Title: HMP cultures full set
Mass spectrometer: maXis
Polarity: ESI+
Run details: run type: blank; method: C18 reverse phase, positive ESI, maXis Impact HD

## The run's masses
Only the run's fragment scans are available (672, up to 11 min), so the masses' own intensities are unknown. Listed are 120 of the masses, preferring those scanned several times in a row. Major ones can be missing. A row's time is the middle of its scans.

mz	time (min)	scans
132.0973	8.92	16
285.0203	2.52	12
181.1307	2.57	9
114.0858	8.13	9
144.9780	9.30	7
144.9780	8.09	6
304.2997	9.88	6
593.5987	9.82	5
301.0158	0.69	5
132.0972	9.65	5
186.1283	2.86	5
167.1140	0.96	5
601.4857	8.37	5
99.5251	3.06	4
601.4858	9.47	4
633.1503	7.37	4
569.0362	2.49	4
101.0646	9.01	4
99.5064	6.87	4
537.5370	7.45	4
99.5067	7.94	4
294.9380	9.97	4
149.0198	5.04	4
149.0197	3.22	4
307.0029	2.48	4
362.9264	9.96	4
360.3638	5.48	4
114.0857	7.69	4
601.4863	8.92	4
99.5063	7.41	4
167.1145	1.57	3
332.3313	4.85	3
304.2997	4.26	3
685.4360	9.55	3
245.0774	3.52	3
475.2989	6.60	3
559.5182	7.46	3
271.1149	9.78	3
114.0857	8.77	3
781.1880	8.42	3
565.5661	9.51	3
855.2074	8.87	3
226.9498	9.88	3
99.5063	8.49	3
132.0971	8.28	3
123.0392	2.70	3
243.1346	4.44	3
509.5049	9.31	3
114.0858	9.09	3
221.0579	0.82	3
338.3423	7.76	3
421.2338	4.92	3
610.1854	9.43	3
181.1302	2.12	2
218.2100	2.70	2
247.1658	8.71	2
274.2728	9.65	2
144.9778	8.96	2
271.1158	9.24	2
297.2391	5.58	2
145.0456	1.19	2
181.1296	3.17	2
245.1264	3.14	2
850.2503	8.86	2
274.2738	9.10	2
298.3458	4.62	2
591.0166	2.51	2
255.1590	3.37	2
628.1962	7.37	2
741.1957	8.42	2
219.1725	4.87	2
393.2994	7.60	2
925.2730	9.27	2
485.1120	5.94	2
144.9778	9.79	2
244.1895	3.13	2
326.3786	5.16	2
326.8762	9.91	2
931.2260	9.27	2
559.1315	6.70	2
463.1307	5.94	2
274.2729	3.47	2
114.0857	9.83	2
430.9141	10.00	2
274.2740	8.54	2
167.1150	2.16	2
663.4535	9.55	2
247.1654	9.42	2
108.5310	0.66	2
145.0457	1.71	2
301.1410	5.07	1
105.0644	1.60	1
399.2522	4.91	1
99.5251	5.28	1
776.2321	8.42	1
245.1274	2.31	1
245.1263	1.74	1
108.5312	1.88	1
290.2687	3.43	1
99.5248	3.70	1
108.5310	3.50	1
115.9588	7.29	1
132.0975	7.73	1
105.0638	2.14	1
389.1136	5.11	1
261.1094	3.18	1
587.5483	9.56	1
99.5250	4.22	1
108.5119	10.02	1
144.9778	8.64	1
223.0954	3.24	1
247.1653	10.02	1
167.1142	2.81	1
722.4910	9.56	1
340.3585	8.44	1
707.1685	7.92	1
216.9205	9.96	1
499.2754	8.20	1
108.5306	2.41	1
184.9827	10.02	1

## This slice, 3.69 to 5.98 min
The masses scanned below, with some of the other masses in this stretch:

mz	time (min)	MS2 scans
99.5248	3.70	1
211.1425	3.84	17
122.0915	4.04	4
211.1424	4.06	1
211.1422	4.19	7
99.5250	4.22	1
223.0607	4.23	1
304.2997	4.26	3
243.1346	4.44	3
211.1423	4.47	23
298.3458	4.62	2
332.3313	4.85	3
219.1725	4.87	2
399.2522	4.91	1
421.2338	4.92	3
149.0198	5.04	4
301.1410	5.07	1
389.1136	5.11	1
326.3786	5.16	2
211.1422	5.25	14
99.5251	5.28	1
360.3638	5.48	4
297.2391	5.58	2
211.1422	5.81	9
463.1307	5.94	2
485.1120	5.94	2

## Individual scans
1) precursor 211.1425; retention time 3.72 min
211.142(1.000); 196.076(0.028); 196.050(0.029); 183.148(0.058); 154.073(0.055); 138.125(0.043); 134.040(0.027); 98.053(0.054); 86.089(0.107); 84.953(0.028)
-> The ion is C11H19N2O2+. A better scan would help confirm this.

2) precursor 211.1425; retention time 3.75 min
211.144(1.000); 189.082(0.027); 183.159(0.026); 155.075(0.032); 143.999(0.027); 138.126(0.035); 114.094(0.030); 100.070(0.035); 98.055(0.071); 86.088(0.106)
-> The ion is C11H19N2O2+. A better scan would help confirm this.

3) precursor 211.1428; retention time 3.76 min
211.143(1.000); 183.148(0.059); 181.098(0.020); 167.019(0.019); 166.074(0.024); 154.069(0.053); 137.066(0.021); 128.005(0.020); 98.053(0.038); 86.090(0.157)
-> The ion is C11H19N2O2+. A better scan would help confirm this.

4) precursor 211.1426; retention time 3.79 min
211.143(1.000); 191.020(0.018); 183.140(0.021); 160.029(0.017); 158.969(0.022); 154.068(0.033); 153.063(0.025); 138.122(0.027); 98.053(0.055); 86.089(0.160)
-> The ion is C11H19N2O2+. A better scan would help confirm this.

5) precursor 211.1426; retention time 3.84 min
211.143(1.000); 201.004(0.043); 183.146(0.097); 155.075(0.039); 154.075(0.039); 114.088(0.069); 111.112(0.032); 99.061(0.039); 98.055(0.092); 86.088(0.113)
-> The ion is C11H19N2O2+. A better scan would help confirm this.

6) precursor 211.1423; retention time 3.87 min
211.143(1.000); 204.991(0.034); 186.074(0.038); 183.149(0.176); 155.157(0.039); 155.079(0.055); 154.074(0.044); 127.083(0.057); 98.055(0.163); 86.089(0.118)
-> The ion is C11H19N2O2+. A better scan would help confirm this.

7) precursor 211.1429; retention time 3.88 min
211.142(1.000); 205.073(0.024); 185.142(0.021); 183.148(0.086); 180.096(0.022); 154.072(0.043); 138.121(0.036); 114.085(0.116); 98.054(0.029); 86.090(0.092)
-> The ion is C11H19N2O2+. A better scan would help confirm this.

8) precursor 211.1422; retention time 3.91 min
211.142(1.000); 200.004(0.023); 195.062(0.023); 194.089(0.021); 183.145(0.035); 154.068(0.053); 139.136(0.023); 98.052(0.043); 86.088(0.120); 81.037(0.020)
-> The ion is C11H19N2O2+. A better scan would help confirm this.

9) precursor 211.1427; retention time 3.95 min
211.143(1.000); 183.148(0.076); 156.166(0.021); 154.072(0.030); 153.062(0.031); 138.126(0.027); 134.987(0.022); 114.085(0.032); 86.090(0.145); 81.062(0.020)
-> The ion is C11H19N2O2+. A better scan would help confirm this.

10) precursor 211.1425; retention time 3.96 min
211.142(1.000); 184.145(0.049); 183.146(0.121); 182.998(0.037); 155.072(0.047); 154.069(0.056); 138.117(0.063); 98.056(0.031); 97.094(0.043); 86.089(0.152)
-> The ion is C11H19N2O2+. A better scan would help confirm this.

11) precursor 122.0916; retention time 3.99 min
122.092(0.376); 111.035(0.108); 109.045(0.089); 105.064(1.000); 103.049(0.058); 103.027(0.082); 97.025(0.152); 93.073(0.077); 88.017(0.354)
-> Neutral losses: NH3 to 105.064.

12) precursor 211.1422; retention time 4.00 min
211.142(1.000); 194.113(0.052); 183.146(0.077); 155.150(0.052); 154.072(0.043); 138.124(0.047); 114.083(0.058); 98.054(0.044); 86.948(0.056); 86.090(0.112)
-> The ion is C11H19N2O2+. A better scan would help confirm this.

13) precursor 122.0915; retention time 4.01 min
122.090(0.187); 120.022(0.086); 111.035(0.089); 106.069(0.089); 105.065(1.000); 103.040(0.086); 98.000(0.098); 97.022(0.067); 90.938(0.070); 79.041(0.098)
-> Candidate ion formulas, none certain: C3H12N3O2+ 0.66. If right, neutral C3H11N3O2, [M+H]+. Neutral losses: NH3 to 105.065.

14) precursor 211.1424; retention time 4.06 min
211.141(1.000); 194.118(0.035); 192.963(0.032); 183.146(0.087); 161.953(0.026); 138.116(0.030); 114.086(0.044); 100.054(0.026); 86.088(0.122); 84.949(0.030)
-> Neutral losses: CO to 183.146.

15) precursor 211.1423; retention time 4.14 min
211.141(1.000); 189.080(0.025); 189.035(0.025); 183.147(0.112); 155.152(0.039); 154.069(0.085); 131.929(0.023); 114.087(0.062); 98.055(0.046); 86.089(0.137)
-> Neutral losses: CO to 183.147.

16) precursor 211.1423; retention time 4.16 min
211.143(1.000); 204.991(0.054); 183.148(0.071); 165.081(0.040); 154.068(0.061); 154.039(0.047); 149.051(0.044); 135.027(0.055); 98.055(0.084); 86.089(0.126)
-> The ion is C11H19N2O2+. A better scan would help confirm this.

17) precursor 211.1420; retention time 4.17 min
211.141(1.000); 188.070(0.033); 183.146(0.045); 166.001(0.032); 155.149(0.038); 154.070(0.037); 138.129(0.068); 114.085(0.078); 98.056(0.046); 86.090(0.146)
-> Neutral losses: CO to 183.146.

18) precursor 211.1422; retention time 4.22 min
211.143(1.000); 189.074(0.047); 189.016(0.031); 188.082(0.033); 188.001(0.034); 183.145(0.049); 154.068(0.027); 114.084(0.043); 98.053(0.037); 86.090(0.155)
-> The ion is C11H19N2O2+. A better scan would help confirm this.

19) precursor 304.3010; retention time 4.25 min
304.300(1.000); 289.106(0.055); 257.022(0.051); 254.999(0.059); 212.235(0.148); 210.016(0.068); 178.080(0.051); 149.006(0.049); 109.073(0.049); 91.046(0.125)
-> Tentative composition C21H38N+.

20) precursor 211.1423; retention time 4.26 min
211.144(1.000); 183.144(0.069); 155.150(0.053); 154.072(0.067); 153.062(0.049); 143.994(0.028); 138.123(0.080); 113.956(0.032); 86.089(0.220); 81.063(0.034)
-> The ion is C11H19N2O2+. A better scan would help confirm this.

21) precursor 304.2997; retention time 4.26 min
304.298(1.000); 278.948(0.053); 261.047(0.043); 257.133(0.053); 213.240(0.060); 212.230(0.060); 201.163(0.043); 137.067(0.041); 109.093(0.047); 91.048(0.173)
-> The ion is C21H38N+. A better scan would help confirm this.

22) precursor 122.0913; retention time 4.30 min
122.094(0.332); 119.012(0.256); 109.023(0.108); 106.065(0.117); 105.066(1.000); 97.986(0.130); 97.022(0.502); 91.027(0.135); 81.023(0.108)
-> Neutral losses: NH3 to 105.066.

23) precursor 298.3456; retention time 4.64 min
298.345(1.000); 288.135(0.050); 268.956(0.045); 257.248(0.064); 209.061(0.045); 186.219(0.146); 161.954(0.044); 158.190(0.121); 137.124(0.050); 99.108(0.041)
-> Tentative composition C20H44N+. A better scan would help confirm this.

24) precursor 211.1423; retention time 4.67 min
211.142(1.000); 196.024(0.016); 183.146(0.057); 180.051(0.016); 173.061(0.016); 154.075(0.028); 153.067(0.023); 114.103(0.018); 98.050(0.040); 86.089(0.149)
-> Tentative composition C11H19N2O2+. A better scan would help confirm this.

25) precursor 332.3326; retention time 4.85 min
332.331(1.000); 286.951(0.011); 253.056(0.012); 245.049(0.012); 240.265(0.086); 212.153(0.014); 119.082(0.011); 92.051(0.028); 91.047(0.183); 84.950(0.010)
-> The ion is C23H42N+. A better scan would help confirm this.

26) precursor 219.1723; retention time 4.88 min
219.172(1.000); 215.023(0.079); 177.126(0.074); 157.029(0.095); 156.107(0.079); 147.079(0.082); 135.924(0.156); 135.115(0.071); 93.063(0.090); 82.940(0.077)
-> Tentative composition C15H23O+. A better scan would help confirm this.

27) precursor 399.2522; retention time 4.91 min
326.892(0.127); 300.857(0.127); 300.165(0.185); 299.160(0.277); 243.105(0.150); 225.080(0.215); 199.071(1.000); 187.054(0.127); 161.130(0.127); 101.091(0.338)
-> [M+H]+ of C18H39O7P; best candidate, uncertain: Tri(butoxyethyl)phosphate, CCCCOCCOP(=O)(OCCOCCCC)OCCOCCCC.

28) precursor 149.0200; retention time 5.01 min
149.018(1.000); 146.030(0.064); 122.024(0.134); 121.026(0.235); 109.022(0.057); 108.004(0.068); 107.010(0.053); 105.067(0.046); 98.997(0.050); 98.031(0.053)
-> Neutral losses: CO to 121.026, C2H2O to 107.010.

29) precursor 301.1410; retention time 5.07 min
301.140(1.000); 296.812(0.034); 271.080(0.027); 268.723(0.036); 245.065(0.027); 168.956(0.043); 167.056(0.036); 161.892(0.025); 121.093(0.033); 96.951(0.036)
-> Tentative composition C16H22NaO4+. A better scan would help confirm this.

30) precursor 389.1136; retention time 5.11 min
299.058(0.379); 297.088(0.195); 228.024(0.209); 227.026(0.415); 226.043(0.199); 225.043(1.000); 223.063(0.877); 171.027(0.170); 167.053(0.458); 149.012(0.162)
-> Likely siloxane background ion. (p = 0.83)

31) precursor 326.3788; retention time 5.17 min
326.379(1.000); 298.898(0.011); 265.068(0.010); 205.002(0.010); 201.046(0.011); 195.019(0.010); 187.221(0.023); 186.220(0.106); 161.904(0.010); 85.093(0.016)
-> [M]+ of C22H48N; a weak lead is Didecyl-dimethylammonium, CCCCCCCCCC[N+](C)(C)CCCCCCCCCC or something close to it. (p = 0.57). Class: Organonitrogen compounds.
Assigned peaks:
  186.220 C12H28N+
  326.379 precursor

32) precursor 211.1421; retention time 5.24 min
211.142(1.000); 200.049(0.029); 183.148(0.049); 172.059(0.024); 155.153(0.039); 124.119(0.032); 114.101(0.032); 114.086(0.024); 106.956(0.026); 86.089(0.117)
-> Neutral losses: CO to 183.148.

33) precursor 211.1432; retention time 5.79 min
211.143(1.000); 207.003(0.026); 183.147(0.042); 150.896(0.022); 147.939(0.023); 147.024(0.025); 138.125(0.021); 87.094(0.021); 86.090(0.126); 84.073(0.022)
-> The ion is C11H19N2O2+. A better scan would help confirm this.

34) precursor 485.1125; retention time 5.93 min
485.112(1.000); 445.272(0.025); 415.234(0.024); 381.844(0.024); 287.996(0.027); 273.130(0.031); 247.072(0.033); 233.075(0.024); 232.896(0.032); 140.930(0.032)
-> Tentative composition C23H21F3N2NaO3S+. This ion alone may not settle the call.

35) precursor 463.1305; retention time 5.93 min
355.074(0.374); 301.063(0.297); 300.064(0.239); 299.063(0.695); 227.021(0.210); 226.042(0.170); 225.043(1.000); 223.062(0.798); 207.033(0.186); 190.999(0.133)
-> Likely siloxane background ion. (p = 0.83)

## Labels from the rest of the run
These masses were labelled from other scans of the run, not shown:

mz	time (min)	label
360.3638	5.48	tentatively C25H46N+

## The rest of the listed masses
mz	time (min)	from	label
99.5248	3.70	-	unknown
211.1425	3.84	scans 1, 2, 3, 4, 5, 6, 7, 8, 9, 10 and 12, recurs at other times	probably C11H19N2O2+ (perhaps background, or a peak's tail)
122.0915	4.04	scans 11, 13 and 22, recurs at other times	unknown (perhaps background, or a peak's tail)
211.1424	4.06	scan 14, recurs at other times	unknown (perhaps background, or a peak's tail)
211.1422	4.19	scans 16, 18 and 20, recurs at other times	probably C11H19N2O2+ (perhaps background, or a peak's tail)
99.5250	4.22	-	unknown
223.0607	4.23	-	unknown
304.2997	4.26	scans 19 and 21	tentatively C21H38N+
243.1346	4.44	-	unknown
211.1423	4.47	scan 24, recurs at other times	tentatively C11H19N2O2+ (perhaps background, or a peak's tail)
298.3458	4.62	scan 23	tentatively C20H44N+
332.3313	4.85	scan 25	probably C23H42N+
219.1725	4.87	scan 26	tentatively C15H23O+
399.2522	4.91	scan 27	tentatively Tri(butoxyethyl)phosphate, C18H39O7P [M+H]+, usually a lab contaminant
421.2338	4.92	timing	probably [M+Na]+ of the molecule that gives 399.2522 (tentatively Tri(butoxyethyl)phosphate), usually a lab contaminant
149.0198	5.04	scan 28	unknown
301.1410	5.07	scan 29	tentatively C16H22NaO4+
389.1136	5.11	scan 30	probably a siloxane background ion
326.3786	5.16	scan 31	tentatively Didecyl-dimethylammonium or an isomer, C22H48N [M]+, usually a lab contaminant
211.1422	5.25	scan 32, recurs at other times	unknown (perhaps background, or a peak's tail)
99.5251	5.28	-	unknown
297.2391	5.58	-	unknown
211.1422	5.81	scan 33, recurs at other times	probably C11H19N2O2+ (perhaps background, or a peak's tail)
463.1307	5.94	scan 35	probably a siloxane background ion
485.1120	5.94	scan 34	tentatively C23H21F3N2NaO3S+

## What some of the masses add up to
- At 4.91 min, 2 masses probably come from one molecule, tentatively Tri(butoxyethyl)phosphate (C18H39O7P), usually a lab contaminant: 399.2522 [M+H]+ and 421.2338 [M+Na]+.